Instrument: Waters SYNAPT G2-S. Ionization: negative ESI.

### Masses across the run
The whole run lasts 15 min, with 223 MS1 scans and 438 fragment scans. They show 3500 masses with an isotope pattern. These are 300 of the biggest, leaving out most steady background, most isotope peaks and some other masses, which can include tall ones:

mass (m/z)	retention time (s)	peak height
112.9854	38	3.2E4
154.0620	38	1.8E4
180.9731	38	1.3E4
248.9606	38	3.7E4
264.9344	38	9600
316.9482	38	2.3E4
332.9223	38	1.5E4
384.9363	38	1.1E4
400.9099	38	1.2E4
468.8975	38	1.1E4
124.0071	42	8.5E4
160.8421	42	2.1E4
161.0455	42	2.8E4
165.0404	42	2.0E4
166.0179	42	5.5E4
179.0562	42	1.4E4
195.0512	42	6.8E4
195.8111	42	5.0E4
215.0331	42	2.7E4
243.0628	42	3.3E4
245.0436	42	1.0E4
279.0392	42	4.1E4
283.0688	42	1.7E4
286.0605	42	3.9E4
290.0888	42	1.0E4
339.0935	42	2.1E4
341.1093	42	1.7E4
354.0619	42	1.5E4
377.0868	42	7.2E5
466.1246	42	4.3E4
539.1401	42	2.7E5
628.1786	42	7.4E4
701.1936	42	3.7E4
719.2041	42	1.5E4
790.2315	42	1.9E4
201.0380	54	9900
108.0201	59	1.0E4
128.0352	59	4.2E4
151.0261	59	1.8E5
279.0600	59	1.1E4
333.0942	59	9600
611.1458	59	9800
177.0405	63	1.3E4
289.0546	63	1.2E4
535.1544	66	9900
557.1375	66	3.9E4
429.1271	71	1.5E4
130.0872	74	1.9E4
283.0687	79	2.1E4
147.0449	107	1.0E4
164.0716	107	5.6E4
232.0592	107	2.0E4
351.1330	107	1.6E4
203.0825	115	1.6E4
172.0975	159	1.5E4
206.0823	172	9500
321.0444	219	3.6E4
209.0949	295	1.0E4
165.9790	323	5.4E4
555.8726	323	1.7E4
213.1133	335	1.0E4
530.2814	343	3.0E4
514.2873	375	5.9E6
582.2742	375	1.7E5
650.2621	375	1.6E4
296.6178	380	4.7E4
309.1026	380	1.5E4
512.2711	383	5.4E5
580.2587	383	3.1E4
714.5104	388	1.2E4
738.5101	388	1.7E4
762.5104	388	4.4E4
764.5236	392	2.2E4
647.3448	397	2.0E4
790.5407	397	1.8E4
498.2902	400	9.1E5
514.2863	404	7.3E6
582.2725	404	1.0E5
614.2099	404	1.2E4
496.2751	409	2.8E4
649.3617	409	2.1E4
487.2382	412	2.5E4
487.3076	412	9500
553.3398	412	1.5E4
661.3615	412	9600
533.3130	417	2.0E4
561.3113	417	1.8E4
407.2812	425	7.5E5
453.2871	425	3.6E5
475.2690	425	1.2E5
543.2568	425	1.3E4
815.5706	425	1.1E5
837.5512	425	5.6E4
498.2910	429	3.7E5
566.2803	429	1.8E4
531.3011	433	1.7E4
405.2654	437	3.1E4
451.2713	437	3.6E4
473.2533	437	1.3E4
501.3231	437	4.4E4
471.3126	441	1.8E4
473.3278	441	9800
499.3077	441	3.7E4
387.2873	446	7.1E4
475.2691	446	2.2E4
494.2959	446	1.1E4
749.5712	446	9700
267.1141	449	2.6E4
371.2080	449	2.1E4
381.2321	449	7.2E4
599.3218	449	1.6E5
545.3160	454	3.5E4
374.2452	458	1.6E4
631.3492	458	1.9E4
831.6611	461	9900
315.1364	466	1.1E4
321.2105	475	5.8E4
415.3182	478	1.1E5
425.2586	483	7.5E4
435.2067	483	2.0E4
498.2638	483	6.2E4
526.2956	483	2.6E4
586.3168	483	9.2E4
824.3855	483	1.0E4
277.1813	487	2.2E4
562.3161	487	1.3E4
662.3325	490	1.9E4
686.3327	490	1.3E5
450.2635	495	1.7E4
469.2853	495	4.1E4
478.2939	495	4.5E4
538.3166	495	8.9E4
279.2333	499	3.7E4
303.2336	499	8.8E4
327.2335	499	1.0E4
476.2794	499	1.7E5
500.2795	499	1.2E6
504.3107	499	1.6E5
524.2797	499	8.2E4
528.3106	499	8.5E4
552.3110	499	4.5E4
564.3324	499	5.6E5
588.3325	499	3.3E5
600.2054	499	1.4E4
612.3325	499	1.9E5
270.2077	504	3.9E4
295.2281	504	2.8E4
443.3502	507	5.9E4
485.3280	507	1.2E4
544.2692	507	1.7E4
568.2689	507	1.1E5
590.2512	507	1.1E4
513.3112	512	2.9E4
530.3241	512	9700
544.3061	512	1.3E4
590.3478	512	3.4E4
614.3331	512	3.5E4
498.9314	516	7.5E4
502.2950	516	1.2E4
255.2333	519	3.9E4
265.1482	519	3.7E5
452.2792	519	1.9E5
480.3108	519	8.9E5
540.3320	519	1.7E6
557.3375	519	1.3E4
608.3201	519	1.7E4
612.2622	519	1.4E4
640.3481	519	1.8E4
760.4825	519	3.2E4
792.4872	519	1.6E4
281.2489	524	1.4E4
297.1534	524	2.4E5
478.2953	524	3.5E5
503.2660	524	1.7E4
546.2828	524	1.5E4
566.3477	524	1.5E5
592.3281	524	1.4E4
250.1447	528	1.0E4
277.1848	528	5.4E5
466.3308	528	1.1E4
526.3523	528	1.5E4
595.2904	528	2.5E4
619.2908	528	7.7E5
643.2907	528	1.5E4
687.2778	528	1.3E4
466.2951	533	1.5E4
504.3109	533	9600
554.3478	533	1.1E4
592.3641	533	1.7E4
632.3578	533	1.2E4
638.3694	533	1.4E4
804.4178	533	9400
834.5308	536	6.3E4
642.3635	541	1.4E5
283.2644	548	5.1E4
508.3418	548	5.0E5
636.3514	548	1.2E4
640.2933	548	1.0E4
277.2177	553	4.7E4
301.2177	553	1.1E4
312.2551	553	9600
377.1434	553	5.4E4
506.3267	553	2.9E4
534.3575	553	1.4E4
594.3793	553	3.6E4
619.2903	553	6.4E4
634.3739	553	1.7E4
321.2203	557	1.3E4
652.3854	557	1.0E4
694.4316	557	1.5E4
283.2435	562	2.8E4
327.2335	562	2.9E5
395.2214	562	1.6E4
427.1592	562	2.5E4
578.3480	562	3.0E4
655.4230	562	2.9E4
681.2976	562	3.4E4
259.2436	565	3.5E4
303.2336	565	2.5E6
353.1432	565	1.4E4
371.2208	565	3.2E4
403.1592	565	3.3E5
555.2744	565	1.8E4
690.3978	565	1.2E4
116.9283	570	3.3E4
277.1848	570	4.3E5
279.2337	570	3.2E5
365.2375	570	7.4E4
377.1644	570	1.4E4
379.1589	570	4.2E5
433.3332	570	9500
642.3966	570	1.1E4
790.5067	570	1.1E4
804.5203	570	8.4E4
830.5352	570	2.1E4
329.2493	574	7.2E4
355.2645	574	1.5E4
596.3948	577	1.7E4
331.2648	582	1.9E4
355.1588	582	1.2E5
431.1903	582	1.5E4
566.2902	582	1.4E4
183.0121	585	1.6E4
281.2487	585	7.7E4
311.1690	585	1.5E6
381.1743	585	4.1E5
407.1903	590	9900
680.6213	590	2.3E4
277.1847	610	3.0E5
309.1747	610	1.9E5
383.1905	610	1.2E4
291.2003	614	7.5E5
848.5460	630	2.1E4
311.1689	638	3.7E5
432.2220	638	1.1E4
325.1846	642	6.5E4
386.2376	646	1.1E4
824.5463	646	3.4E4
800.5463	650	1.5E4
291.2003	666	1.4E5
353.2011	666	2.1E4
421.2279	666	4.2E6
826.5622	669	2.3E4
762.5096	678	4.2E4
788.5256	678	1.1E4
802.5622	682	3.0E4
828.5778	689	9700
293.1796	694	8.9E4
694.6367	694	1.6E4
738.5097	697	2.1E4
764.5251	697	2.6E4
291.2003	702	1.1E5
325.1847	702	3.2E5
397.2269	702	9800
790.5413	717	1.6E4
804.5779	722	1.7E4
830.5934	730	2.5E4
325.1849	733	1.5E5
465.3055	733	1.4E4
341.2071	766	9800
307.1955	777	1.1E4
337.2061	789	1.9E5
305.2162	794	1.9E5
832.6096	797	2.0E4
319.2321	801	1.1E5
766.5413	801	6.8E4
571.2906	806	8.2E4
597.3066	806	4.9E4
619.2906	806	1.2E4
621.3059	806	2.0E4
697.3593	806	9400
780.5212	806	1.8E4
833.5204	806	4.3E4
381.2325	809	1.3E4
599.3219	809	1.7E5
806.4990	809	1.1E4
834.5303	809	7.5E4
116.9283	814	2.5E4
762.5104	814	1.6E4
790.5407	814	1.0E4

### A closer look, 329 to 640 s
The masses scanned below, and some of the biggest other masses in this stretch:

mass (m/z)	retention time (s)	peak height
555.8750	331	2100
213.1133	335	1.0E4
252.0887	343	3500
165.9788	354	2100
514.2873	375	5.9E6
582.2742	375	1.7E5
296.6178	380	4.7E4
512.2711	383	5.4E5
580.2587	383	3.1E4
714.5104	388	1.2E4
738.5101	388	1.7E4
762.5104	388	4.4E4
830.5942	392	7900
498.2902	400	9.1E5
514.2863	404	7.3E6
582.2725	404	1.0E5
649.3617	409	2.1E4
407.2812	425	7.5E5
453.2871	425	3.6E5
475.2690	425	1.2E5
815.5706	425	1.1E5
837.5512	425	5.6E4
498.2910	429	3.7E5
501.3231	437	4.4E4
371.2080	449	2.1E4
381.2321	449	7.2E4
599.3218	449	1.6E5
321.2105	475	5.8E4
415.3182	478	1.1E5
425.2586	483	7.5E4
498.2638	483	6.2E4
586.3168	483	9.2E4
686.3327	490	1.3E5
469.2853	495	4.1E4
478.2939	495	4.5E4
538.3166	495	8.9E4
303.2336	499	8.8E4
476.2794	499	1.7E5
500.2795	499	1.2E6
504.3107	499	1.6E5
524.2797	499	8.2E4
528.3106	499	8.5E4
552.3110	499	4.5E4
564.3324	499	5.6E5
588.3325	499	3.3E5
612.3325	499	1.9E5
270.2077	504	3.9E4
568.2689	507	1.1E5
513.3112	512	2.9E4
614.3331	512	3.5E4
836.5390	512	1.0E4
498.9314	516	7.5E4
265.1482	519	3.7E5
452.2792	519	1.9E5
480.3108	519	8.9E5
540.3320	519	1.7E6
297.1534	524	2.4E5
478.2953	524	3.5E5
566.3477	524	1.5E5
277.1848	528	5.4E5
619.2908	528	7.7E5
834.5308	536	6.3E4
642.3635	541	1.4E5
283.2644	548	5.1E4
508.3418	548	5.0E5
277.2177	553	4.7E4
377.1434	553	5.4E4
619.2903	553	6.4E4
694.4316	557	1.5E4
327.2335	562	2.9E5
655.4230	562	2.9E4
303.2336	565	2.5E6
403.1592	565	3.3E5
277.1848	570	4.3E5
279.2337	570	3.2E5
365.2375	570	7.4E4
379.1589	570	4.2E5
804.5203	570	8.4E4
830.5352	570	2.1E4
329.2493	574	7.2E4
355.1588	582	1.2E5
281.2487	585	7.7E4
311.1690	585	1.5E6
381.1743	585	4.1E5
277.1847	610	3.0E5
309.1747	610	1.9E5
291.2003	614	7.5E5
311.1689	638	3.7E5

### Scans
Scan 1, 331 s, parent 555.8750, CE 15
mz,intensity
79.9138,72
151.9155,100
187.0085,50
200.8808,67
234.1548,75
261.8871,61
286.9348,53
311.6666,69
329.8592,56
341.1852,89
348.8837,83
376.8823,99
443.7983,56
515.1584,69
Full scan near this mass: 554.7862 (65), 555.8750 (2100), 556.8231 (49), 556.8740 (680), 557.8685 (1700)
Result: Likely inorganic or metal-containing ion. A better scan would help confirm this.

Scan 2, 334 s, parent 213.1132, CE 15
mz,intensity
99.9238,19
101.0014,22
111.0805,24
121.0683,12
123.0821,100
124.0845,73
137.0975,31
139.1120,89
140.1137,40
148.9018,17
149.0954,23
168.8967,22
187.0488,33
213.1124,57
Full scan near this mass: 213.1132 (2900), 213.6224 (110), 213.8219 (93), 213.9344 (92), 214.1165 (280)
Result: Neutral losses: C2H2O3 to 139.1120.

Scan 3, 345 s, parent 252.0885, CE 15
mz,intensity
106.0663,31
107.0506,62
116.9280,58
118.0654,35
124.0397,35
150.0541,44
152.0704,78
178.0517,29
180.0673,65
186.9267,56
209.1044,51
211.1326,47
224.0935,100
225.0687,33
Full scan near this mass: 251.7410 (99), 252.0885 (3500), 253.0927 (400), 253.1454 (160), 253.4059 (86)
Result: Tentative composition C12H14NO5-.

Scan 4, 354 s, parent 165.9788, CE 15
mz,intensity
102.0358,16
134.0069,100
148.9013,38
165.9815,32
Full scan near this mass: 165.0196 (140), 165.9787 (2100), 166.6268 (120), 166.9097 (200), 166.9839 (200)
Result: Likely 2-Mercaptobenzothiazole, Sc1nc2ccccc2s1 (C7H5NS2, [M-H]-). A better scan would help confirm this. The spectrum may be mixed.
Ranked candidates for C7H5NS2 [M-H]-:
2-Mercaptobenzothiazole, Sc1nc2ccccc2s1 (84%)
none of these (16%)
Assigned peaks:
134.0069 C7H4NS- loss of S
102.0358 C7H4N- loss of S2

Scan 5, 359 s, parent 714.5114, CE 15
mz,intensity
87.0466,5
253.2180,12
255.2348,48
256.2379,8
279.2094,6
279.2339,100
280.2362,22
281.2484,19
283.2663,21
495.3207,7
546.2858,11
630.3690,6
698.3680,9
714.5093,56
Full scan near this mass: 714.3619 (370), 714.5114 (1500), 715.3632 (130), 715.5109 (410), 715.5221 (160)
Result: Tentatively the lipid PE 34:2 (C39H74NO8P, [M-H]-).
Assigned peaks:
714.5093 C39H73NO8P- precursor
281.2484 C18H33O2-
279.2339 C18H31O2-
279.2094 C14H32O3P-
253.2180 C16H29O2-

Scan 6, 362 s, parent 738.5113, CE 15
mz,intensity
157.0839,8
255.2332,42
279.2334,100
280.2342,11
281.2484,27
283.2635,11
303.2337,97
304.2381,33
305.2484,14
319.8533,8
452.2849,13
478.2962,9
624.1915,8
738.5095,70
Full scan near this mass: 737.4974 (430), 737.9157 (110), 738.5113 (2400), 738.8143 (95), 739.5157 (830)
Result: Likely the lipid PE 36:4 (C41H74NO8P, [M-H]-).
Assigned peaks:
738.5095 C41H73NO8P- precursor
478.2962 C23H45NO7P-
305.2484 C20H33O2-
303.2337 C20H31O2-
283.2635 C18H35O2-
281.2484 C18H33O2-
279.2334 C18H31O2-
255.2332 C16H31O2-

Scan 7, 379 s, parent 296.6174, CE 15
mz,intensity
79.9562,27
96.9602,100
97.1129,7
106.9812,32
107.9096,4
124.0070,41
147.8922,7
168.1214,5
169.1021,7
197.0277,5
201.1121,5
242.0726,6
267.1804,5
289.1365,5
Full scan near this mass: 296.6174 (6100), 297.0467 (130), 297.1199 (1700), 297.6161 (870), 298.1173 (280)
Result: Likely multiply charged ion. Another ion of the same compound would help confirm this.

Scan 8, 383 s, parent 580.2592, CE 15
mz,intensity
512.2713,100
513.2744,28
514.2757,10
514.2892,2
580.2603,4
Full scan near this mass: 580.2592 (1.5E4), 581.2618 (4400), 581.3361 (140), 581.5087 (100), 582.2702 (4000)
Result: Tentative composition C27H43NNaO9S-. Likely class: Steroids and steroid derivatives. Another ion of the same compound would help confirm this.
Assigned peaks:
580.2603 C27H43NNaO9S- precursor
512.2713 C26H42NO7S- loss of CHNaO2

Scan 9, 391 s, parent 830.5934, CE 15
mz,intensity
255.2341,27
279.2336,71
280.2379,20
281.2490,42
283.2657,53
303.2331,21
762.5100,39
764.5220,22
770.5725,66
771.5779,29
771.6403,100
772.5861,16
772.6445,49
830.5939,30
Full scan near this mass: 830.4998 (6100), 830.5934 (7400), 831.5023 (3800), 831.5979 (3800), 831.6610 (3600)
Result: Tentative composition C45H85NO10P-. Likely class: Glycerophospholipids. The spectrum may be mixed.
Assigned peaks:
830.5939 C45H85NO10P- precursor
772.5861 C43H83NO8P- loss of C2H2O2
770.5725 C43H81NO8P- loss of C2H4O2
764.5220 C43H75NO8P-
303.2331 C20H31O2-
281.2490 C18H33O2-
279.2336 C18H31O2-
255.2341 C16H31O2-

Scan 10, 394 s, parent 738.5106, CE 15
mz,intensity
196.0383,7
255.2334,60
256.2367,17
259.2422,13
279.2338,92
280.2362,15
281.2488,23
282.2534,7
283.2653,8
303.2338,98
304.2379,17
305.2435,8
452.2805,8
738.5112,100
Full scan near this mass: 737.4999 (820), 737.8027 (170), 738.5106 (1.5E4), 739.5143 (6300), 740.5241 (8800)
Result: PE 36:4, C41H74NO8P, [M-H]-; phosphatidylethanolamine by its class-specific fragments. Sum composition; the individual chains are not resolved.
Assigned peaks:
738.5112 C41H73NO8P- precursor
452.2805 C21H43NO7P-
303.2338 C20H31O2-
283.2653 C18H35O2-
281.2488 C18H33O2-
279.2338 C18H31O2-
255.2334 C16H31O2-
196.0383 C5H11NO5P-

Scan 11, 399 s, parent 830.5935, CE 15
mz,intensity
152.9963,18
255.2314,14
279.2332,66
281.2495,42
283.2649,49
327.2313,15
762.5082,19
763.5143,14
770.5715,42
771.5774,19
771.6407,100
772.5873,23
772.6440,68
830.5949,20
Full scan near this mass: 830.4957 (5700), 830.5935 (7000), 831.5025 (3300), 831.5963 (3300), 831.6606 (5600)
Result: The ion is C45H85NO10P-. Likely class: Glycerophospholipids. The spectrum may be mixed.
Assigned peaks:
830.5949 C45H85NO10P- precursor
772.5873 C43H83NO8P- loss of C2H2O2
770.5715 C43H81NO8P- loss of C2H4O2
327.2313 C15H36O5P-
283.2649 C18H35O2-
281.2495 C18H33O2-
279.2332 C18H31O2-
152.9963 C3H6O5P-

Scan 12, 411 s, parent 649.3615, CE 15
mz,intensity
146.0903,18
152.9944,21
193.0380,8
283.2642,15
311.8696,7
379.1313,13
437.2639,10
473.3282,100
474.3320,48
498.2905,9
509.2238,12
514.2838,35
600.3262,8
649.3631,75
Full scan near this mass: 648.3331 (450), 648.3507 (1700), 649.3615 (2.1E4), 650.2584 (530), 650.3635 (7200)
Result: Tentative composition C35H53O11-.

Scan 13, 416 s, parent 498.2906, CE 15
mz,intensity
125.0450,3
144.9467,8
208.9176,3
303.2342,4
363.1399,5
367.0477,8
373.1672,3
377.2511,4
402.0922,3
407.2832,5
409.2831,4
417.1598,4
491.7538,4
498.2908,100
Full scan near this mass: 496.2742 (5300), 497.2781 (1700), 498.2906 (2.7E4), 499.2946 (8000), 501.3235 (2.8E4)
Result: Tentative composition C26H44NO6S-.

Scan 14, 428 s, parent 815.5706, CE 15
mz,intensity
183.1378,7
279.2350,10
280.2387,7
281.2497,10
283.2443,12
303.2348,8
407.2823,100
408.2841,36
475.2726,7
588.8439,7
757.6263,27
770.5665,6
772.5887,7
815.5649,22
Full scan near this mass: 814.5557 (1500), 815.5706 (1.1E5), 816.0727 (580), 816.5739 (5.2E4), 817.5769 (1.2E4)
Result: Tentative composition C48H79O10-. Another ion of the same compound would help confirm this.
Assigned peaks:
815.5649 C48H79O10- precursor
407.2823 C24H39O5-
283.2443 C21H31-
281.2497 C18H33O2-

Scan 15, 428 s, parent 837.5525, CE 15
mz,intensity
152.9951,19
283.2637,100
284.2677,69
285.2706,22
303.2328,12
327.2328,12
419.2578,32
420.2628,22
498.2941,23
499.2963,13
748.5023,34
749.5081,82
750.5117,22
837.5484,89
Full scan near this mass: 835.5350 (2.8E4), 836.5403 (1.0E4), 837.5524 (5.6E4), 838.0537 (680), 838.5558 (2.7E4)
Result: Tentative composition C43H82O13P-.

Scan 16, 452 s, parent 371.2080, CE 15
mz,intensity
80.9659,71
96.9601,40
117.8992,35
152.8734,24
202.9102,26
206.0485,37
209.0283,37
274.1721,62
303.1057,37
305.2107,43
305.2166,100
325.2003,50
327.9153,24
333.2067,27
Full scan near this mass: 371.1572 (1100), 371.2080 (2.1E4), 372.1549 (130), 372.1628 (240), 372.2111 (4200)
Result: Tentative composition C19H31O7-. Much of the strong signal is not assigned to this ion.

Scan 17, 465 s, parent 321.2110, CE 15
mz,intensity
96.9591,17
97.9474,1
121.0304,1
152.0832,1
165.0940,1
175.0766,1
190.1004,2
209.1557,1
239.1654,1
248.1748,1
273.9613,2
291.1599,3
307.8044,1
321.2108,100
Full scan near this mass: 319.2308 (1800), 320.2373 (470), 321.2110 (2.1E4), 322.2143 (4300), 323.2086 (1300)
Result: The ion is C16H33O4S-. Another ion of the same compound would help confirm this.

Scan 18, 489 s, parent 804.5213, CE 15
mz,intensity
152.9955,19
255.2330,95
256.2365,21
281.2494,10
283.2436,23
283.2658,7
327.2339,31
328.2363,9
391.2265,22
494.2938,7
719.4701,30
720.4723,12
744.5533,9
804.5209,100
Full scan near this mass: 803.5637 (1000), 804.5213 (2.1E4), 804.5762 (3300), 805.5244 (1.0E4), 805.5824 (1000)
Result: Likely formula C45H76NO9P ([M-H]-, ion C45H75NO9P-). Likely class: Glycerophospholipids.
Ranked candidates for C45H76NO9P [M-H]-:
CCC=CCC=CCC=CCC=CCC=CCC=CCCC(=O)OC(COC(=O)CCCCCCCCCCCCCCC)COP(=O)(O)OCC(N)C(C)=O (28%)
CCC=CCC=CCC=CCC=CCC=CCC=CCCC(=O)OC(COC(=O)CCCCCCCCCCCCCCC)COP(=O)(O)OCCNC(C)=O (in silico) (8%)
none of these (64%)
Assigned peaks:
804.5209 C45H75NO9P- precursor
719.4701 C44H66NO5P-•
391.2265 C19H36O6P-
327.2339 C22H31O2-
283.2436 C21H31-
281.2494 C18H33O2-
255.2330 C16H31O2-
152.9955 C3H6O5P-

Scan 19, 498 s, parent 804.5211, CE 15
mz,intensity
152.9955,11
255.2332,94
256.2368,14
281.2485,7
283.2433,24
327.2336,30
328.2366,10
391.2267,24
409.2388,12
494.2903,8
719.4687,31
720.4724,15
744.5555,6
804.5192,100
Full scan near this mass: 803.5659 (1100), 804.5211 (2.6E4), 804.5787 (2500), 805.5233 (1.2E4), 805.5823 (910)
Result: Likely formula C45H76NO9P ([M-H]-, ion C45H75NO9P-). Likely class: Glycerophospholipids.
Ranked candidates for C45H76NO9P [M-H]-:
CCC=CCC=CCC=CCC=CCC=CCC=CCCC(=O)OC(COC(=O)CCCCCCCCCCCCCCC)COP(=O)(O)OCC(N)C(C)=O (28%)
CCC=CCC=CCC=CCC=CCC=CCC=CCCC(=O)OC(COC(=O)CCCCCCCCCCCCCCC)COP(=O)(O)OCCNC(C)=O (in silico) (8%)
none of these (64%)
Assigned peaks:
804.5192 C45H75NO9P- precursor
409.2388 C26H33O4-
327.2336 C22H31O2-
283.2433 C21H31-
281.2485 C18H33O2-
255.2332 C16H31O2-
152.9955 C3H6O5P-

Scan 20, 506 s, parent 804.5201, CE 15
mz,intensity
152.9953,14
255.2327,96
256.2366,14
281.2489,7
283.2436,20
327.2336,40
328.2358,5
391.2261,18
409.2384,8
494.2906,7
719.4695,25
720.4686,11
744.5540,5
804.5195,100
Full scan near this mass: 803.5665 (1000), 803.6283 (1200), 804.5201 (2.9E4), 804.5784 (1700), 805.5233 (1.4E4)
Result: Likely formula C45H76NO9P ([M-H]-, ion C45H75NO9P-). Likely class: Glycerophospholipids.
Ranked candidates for C45H76NO9P [M-H]-:
CCC=CCC=CCC=CCC=CCC=CCC=CCCC(=O)OC(COC(=O)CCCCCCCCCCCCCCC)COP(=O)(O)OCC(N)C(C)=O (28%)
CCC=CCC=CCC=CCC=CCC=CCC=CCCC(=O)OC(COC(=O)CCCCCCCCCCCCCCC)COP(=O)(O)OCCNC(C)=O (in silico) (8%)
none of these (64%)
Assigned peaks:
804.5195 C45H75NO9P- precursor
719.4695 C44H66NO5P-•
409.2384 C26H33O4-
391.2261 C19H36O6P-
327.2336 C22H31O2-
283.2436 C21H31-
281.2489 C18H33O2-
255.2327 C16H31O2-
152.9953 C3H6O5P-

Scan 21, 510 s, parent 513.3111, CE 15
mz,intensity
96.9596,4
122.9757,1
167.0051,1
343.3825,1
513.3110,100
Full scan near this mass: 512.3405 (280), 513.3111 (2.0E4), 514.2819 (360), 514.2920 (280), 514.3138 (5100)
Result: Tentative composition C24H49O9S-.
Ranked candidates for C24H50O9S [M-H]-:
CCCCCCCCCCCCCCOCCOCCOCCOCCOCCOS(=O)(=O)O (33%)
none of these (67%)
Assigned peaks:
513.3110 C24H49O9S- precursor
122.9757 C2H3O4S-
96.9596 HO4S-

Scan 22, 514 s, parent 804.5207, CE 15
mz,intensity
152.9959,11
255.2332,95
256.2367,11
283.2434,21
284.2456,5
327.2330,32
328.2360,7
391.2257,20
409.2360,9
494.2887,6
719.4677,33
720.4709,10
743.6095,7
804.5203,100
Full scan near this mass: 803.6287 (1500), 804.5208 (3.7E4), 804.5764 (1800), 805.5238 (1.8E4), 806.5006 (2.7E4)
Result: Likely formula C45H76NO9P ([M-H]-, ion C45H75NO9P-). Likely class: Glycerophospholipids.
Ranked candidates for C45H76NO9P [M-H]-:
CCC=CCC=CCC=CCC=CCC=CCC=CCCC(=O)OC(COC(=O)CCCCCCCCCCCCCCC)COP(=O)(O)OCC(N)C(C)=O (28%)
CCC=CCC=CCC=CCC=CCC=CCC=CCCC(=O)OC(COC(=O)CCCCCCCCCCCCCCC)COP(=O)(O)OCCNC(C)=O (in silico) (8%)
none of these (64%)
Assigned peaks:
804.5203 C45H75NO9P- precursor
719.4677 C41H68O8P- loss of C4H7NO
494.2887 C23H45NO8P-
409.2360 C19H38O7P-
391.2257 C19H36O6P-
327.2330 C22H31O2-
283.2434 C21H31-
255.2332 C16H31O2-
152.9959 C3H6O5P-

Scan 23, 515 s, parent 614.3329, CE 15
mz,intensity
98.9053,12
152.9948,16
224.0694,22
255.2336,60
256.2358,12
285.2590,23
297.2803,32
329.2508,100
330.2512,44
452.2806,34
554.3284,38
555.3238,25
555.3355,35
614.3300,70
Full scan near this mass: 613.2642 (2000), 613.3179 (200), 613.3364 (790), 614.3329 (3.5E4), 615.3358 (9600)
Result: Neutral losses: C6H10O5 to 452.2806.

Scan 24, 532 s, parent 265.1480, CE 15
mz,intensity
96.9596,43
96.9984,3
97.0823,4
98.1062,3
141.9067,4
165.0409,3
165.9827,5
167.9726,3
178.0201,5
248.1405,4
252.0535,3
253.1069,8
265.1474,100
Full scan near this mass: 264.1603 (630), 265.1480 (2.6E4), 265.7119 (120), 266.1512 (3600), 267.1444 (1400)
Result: Likely formula C12H26O4S ([M-H]-, ion C12H25O4S-). Likely class: Organic sulfuric acids and derivatives.
Ranked candidates for C12H26O4S [M-H]-:
Dodecyl sulfate, CCCCCCCCCCCCOS(=O)(=O)O (23%)
none of these (77%)
Assigned peaks:
265.1474 C12H25O4S- precursor
96.9596 HO4S-

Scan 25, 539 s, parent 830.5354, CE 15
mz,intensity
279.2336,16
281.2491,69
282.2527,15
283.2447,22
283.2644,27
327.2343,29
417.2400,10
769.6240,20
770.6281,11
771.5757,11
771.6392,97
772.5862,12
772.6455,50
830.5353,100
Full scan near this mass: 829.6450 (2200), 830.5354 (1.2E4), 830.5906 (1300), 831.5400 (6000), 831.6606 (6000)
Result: Tentative composition C45H78NNaO9P-. Another ion of the same compound would help confirm this.

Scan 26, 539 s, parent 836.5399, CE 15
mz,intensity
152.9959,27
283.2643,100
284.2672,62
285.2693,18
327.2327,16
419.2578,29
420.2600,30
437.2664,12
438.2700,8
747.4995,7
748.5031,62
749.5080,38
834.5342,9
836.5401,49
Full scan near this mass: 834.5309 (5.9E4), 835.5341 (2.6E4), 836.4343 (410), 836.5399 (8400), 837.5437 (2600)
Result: The ion is C46H77NO10P-. The selected precursor is its M+2 isotope peak.

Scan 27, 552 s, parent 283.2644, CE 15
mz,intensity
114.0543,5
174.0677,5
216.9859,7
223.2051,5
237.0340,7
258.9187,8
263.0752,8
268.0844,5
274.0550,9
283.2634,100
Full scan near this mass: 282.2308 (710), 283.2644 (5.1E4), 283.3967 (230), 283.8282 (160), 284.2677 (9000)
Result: Tentative composition C18H35O2-.

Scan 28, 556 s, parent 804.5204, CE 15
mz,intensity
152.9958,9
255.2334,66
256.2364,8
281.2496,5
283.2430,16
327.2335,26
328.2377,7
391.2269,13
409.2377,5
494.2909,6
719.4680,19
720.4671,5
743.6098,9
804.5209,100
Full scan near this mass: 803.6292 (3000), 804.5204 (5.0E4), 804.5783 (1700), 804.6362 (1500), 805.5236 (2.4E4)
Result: Likely formula C45H76NO9P ([M-H]-, ion C45H75NO9P-). Likely class: Glycerophospholipids.
Ranked candidates for C45H76NO9P [M-H]-:
CCC=CCC=CCC=CCC=CCC=CCC=CCCC(=O)OC(COC(=O)CCCCCCCCCCCCCCC)COP(=O)(O)OCC(N)C(C)=O (28%)
CCC=CCC=CCC=CCC=CCC=CCC=CCCC(=O)OC(COC(=O)CCCCCCCCCCCCCCC)COP(=O)(O)OCCNC(C)=O (in silico) (8%)
none of these (64%)
Assigned peaks:
804.5209 C45H75NO9P- precursor
719.4680 C41H68O8P- loss of C4H7NO
327.2335 C22H31O2-
283.2430 C21H31-
281.2496 C18H33O2-
255.2334 C16H31O2-
152.9958 C3H6O5P-

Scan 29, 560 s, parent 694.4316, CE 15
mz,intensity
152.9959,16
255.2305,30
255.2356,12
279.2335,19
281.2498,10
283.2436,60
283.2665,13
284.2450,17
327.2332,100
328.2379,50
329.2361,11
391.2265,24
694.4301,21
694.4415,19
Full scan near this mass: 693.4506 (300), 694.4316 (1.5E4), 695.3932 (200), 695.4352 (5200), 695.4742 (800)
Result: Tentative composition C34H65NO11P-. Likely class: Glycerophospholipids.
Assigned peaks:
694.4301 C34H65NO11P- precursor
391.2265 C19H36O6P-
327.2332 C22H31O2-
283.2436 C21H31-
281.2498 C18H33O2-
279.2335 C18H31O2-
152.9959 C3H6O5P-

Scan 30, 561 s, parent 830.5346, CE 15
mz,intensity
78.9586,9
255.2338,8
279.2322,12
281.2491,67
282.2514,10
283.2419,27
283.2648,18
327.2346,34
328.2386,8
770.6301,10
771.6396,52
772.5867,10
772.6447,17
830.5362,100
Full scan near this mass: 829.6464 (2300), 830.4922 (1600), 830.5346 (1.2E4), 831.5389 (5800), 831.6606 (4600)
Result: Tentative composition C45H78NNaO9P-. Another ion of the same compound would help confirm this.
Assigned peaks:
830.5362 C45H78NNaO9P- precursor
327.2346 C22H31O2-
283.2648 C18H35O2-
281.2491 C18H33O2-
279.2322 C18H31O2-
255.2338 C16H31O2-
78.9586 O3P-

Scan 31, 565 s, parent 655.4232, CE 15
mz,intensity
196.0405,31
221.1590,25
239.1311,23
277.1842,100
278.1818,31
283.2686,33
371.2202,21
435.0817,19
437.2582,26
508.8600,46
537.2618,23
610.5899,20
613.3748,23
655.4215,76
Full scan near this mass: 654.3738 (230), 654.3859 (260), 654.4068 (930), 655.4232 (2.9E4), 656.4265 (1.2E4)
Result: Tentative composition C39H59O8-. A better scan would help confirm this. Much of the strong signal is not assigned to this ion.

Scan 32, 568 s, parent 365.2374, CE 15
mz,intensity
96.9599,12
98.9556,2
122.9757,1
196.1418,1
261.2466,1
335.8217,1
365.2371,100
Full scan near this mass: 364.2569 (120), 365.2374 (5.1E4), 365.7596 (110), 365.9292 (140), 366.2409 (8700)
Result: Likely formula C18H38O5S ([M-H]-, ion C18H37O5S-). Likely class: Organic sulfuric acids and derivatives.
Ranked candidates for C18H38O5S [M-H]-:
{[(12S)-12-hydroxyoctadecyl]oxy}sulfonic acid, CCCCCCC(O)CCCCCCCCCCCOS(=O)(=O)O (11%)
1-hydroxyoctadecyl hydrogen sulfate, CCCCCCCCCCCCCCCCCC(O)OS(=O)(=O)O (6%)
10-hydroxyoctadecyl hydrogen sulfate, CCCCCCCCC(O)CCCCCCCCCOS(=O)(=O)O (6%)
2-hydroxyoctadecyl hydrogen sulfate, CCCCCCCCCCCCCCCCC(O)COS(=O)(=O)O (5%)
10-hydroxyoctadecan-9-yl hydrogen sulfate, CCCCCCCCC(O)C(CCCCCCCC)OS(=O)(=O)O (3%)
none of these (69%)
Assigned peaks:
365.2371 C18H37O5S- precursor
122.9757 C2H3O4S-
96.9599 HO4S-

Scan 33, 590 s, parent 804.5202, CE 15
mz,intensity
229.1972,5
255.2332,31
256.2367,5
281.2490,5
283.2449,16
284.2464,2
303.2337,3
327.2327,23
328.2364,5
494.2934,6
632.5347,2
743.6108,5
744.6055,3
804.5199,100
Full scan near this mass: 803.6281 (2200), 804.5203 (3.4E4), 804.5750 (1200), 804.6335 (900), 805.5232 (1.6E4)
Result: Likely formula C45H76NO9P ([M-H]-, ion C45H75NO9P-). Likely class: Glycerophospholipids.
Ranked candidates for C45H76NO9P [M-H]-:
CCC=CCC=CCC=CCC=CCC=CCC=CCCC(=O)OC(COC(=O)CCCCCCCCCCCCCCC)COP(=O)(O)OCC(N)C(C)=O (28%)
CCC=CCC=CCC=CCC=CCC=CCC=CCCC(=O)OC(COC(=O)CCCCCCCCCCCCCCC)COP(=O)(O)OCCNC(C)=O (in silico) (8%)
none of these (64%)
Assigned peaks:
804.5199 C45H75NO9P- precursor
494.2934 C30H40NO5-
327.2327 C22H31O2-
303.2337 C20H31O2-
281.2490 C18H33O2-
255.2332 C16H31O2-
229.1972 C17H25-

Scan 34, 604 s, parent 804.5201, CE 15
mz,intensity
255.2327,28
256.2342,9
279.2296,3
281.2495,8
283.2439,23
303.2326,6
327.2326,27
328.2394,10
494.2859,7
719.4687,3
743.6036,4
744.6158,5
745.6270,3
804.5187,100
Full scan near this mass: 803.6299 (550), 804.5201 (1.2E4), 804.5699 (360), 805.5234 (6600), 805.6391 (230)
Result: Likely formula C45H76NO9P ([M-H]-, ion C45H75NO9P-). Likely class: Glycerophospholipids.
Ranked candidates for C45H76NO9P [M-H]-:
CCC=CCC=CCC=CCC=CCC=CCC=CCCC(=O)OC(COC(=O)CCCCCCCCCCCCCCC)COP(=O)(O)OCC(N)C(C)=O (28%)
CCC=CCC=CCC=CCC=CCC=CCC=CCCC(=O)OC(COC(=O)CCCCCCCCCCCCCCC)COP(=O)(O)OCCNC(C)=O (in silico) (8%)
none of these (64%)
Assigned peaks:
804.5187 C45H75NO9P- precursor
327.2326 C22H31O2-
303.2326 C20H31O2-
283.2439 C21H31-
281.2495 C18H33O2-
255.2327 C16H31O2-

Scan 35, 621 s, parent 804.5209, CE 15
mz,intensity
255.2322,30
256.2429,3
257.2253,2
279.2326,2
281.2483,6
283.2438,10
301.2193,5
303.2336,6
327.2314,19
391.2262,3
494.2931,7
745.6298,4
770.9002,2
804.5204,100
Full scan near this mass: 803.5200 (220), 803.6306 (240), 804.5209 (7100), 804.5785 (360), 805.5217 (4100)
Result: Likely formula C45H76NO9P ([M-H]-, ion C45H75NO9P-). Likely class: Glycerophospholipids.
Ranked candidates for C45H76NO9P [M-H]-:
CCC=CCC=CCC=CCC=CCC=CCC=CCCC(=O)OC(COC(=O)CCCCCCCCCCCCCCC)COP(=O)(O)OCC(N)C(C)=O (39%)
CCC=CCC=CCC=CCC=CCC=CCC=CCCC(=O)NCCOP(=O)(O)OCC(COC(=O)CCCCCCCCCCCCCCC)OC(C)=O (5%)
CCC=CCC=CCC=CCC=CCC=CCC=CCCC(=O)NCCOP(=O)(O)OCC(COC(C)=O)OC(=O)CCCCCCCCCCCCCCC (3%)
none of these (53%)
Assigned peaks:
804.5204 C45H75NO9P- precursor
494.2931 C30H40NO5-
391.2262 C19H36O6P-
327.2314 C15H36O5P-
303.2336 C20H31O2-
283.2438 C21H31-
281.2483 C18H33O2-
279.2326 C18H31O2-
255.2322 C16H31O2-

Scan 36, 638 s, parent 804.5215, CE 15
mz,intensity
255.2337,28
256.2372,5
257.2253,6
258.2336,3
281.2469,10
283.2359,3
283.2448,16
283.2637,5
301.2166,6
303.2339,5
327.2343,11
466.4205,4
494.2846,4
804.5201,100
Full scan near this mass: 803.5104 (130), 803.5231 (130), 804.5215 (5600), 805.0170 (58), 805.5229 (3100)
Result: Tentative composition C45H75NO9P-. Likely class: Glycerophospholipids.
Ranked candidates for C45H76NO9P [M-H]-:
CCC=CCC=CCC=CCC=CCC=CCC=CCCC(=O)OC(COC(=O)CCCCCCCCCCCCCCC)COP(=O)(O)OCC(N)C(C)=O (34%)
CCC=CCC=CCC=CCC=CCC=CCC=CCCC(=O)NCCOP(=O)(O)OCC(COC(=O)CCCCCCCCCCCCCCC)OC(C)=O (5%)
none of these (61%)
Assigned peaks:
804.5201 C45H75NO9P- precursor
327.2343 C22H31O2-
303.2339 C20H31O2-
301.2166 C20H29O2-
283.2637 C18H35O2-
255.2337 C16H31O2-

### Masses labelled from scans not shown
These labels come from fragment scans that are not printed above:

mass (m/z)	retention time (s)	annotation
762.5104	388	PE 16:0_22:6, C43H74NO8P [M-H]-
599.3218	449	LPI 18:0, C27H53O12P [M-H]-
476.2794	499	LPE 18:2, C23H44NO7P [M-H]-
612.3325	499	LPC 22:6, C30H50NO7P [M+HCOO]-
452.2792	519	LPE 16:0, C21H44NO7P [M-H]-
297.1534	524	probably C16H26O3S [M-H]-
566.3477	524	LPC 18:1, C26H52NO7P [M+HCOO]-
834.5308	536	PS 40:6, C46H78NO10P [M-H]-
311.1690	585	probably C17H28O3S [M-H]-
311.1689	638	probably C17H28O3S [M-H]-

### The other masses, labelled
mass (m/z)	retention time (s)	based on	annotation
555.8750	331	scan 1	probably an inorganic or metal-containing ion
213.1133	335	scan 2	not assigned
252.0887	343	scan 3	tentatively C12H14NO5-
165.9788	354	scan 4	likely 2-Mercaptobenzothiazole, C7H5NS2 [M-H]- (the spectrum may be mixed), usually a lab contaminant
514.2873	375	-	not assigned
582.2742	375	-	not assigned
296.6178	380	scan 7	probably a multiply charged ion
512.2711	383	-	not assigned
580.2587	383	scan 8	tentatively C27H43NNaO9S-
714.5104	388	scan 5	tentatively PE 34:2, C39H74NO8P [M-H]-
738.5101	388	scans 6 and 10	likely PE 36:4, C41H74NO8P [M-H]-
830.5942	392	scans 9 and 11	tentatively C45H85NO10P- (the spectrum may be mixed)
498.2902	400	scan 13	tentatively C26H44NO6S-
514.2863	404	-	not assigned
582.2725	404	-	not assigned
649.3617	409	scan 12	tentatively C35H53O11-
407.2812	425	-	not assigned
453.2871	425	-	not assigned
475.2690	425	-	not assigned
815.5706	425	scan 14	tentatively C48H79O10-
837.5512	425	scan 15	tentatively C43H82O13P-
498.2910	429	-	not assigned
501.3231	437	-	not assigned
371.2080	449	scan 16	tentatively C19H31O7- (the spectrum may be mixed)
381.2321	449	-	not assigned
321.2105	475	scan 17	probably C16H33O4S-
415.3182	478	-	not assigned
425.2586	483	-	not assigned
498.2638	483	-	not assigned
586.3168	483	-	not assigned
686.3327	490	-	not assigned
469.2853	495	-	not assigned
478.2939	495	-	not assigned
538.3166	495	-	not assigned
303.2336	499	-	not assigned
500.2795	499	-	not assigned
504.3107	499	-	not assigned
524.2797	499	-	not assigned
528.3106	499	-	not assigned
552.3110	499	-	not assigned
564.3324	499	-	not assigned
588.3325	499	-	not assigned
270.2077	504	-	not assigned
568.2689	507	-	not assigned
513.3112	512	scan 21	tentatively C24H49O9S-
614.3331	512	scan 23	not assigned
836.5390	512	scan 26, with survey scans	probably an isotope peak of 834.5308
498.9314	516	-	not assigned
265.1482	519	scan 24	probably C12H26O4S [M-H]-
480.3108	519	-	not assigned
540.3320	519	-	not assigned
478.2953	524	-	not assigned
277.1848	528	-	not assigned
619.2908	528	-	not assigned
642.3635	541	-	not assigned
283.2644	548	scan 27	tentatively C18H35O2-
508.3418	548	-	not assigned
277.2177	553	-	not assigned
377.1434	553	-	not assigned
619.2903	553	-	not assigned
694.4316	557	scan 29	tentatively C34H65NO11P-
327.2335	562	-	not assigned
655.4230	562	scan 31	tentatively C39H59O8- (the spectrum may be mixed)
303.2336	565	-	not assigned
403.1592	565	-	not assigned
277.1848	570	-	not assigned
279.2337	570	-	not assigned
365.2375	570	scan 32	probably C18H38O5S [M-H]-
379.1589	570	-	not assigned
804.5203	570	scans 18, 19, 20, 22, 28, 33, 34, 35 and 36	probably C45H76NO9P [M-H]-
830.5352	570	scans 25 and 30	tentatively C45H78NNaO9P-
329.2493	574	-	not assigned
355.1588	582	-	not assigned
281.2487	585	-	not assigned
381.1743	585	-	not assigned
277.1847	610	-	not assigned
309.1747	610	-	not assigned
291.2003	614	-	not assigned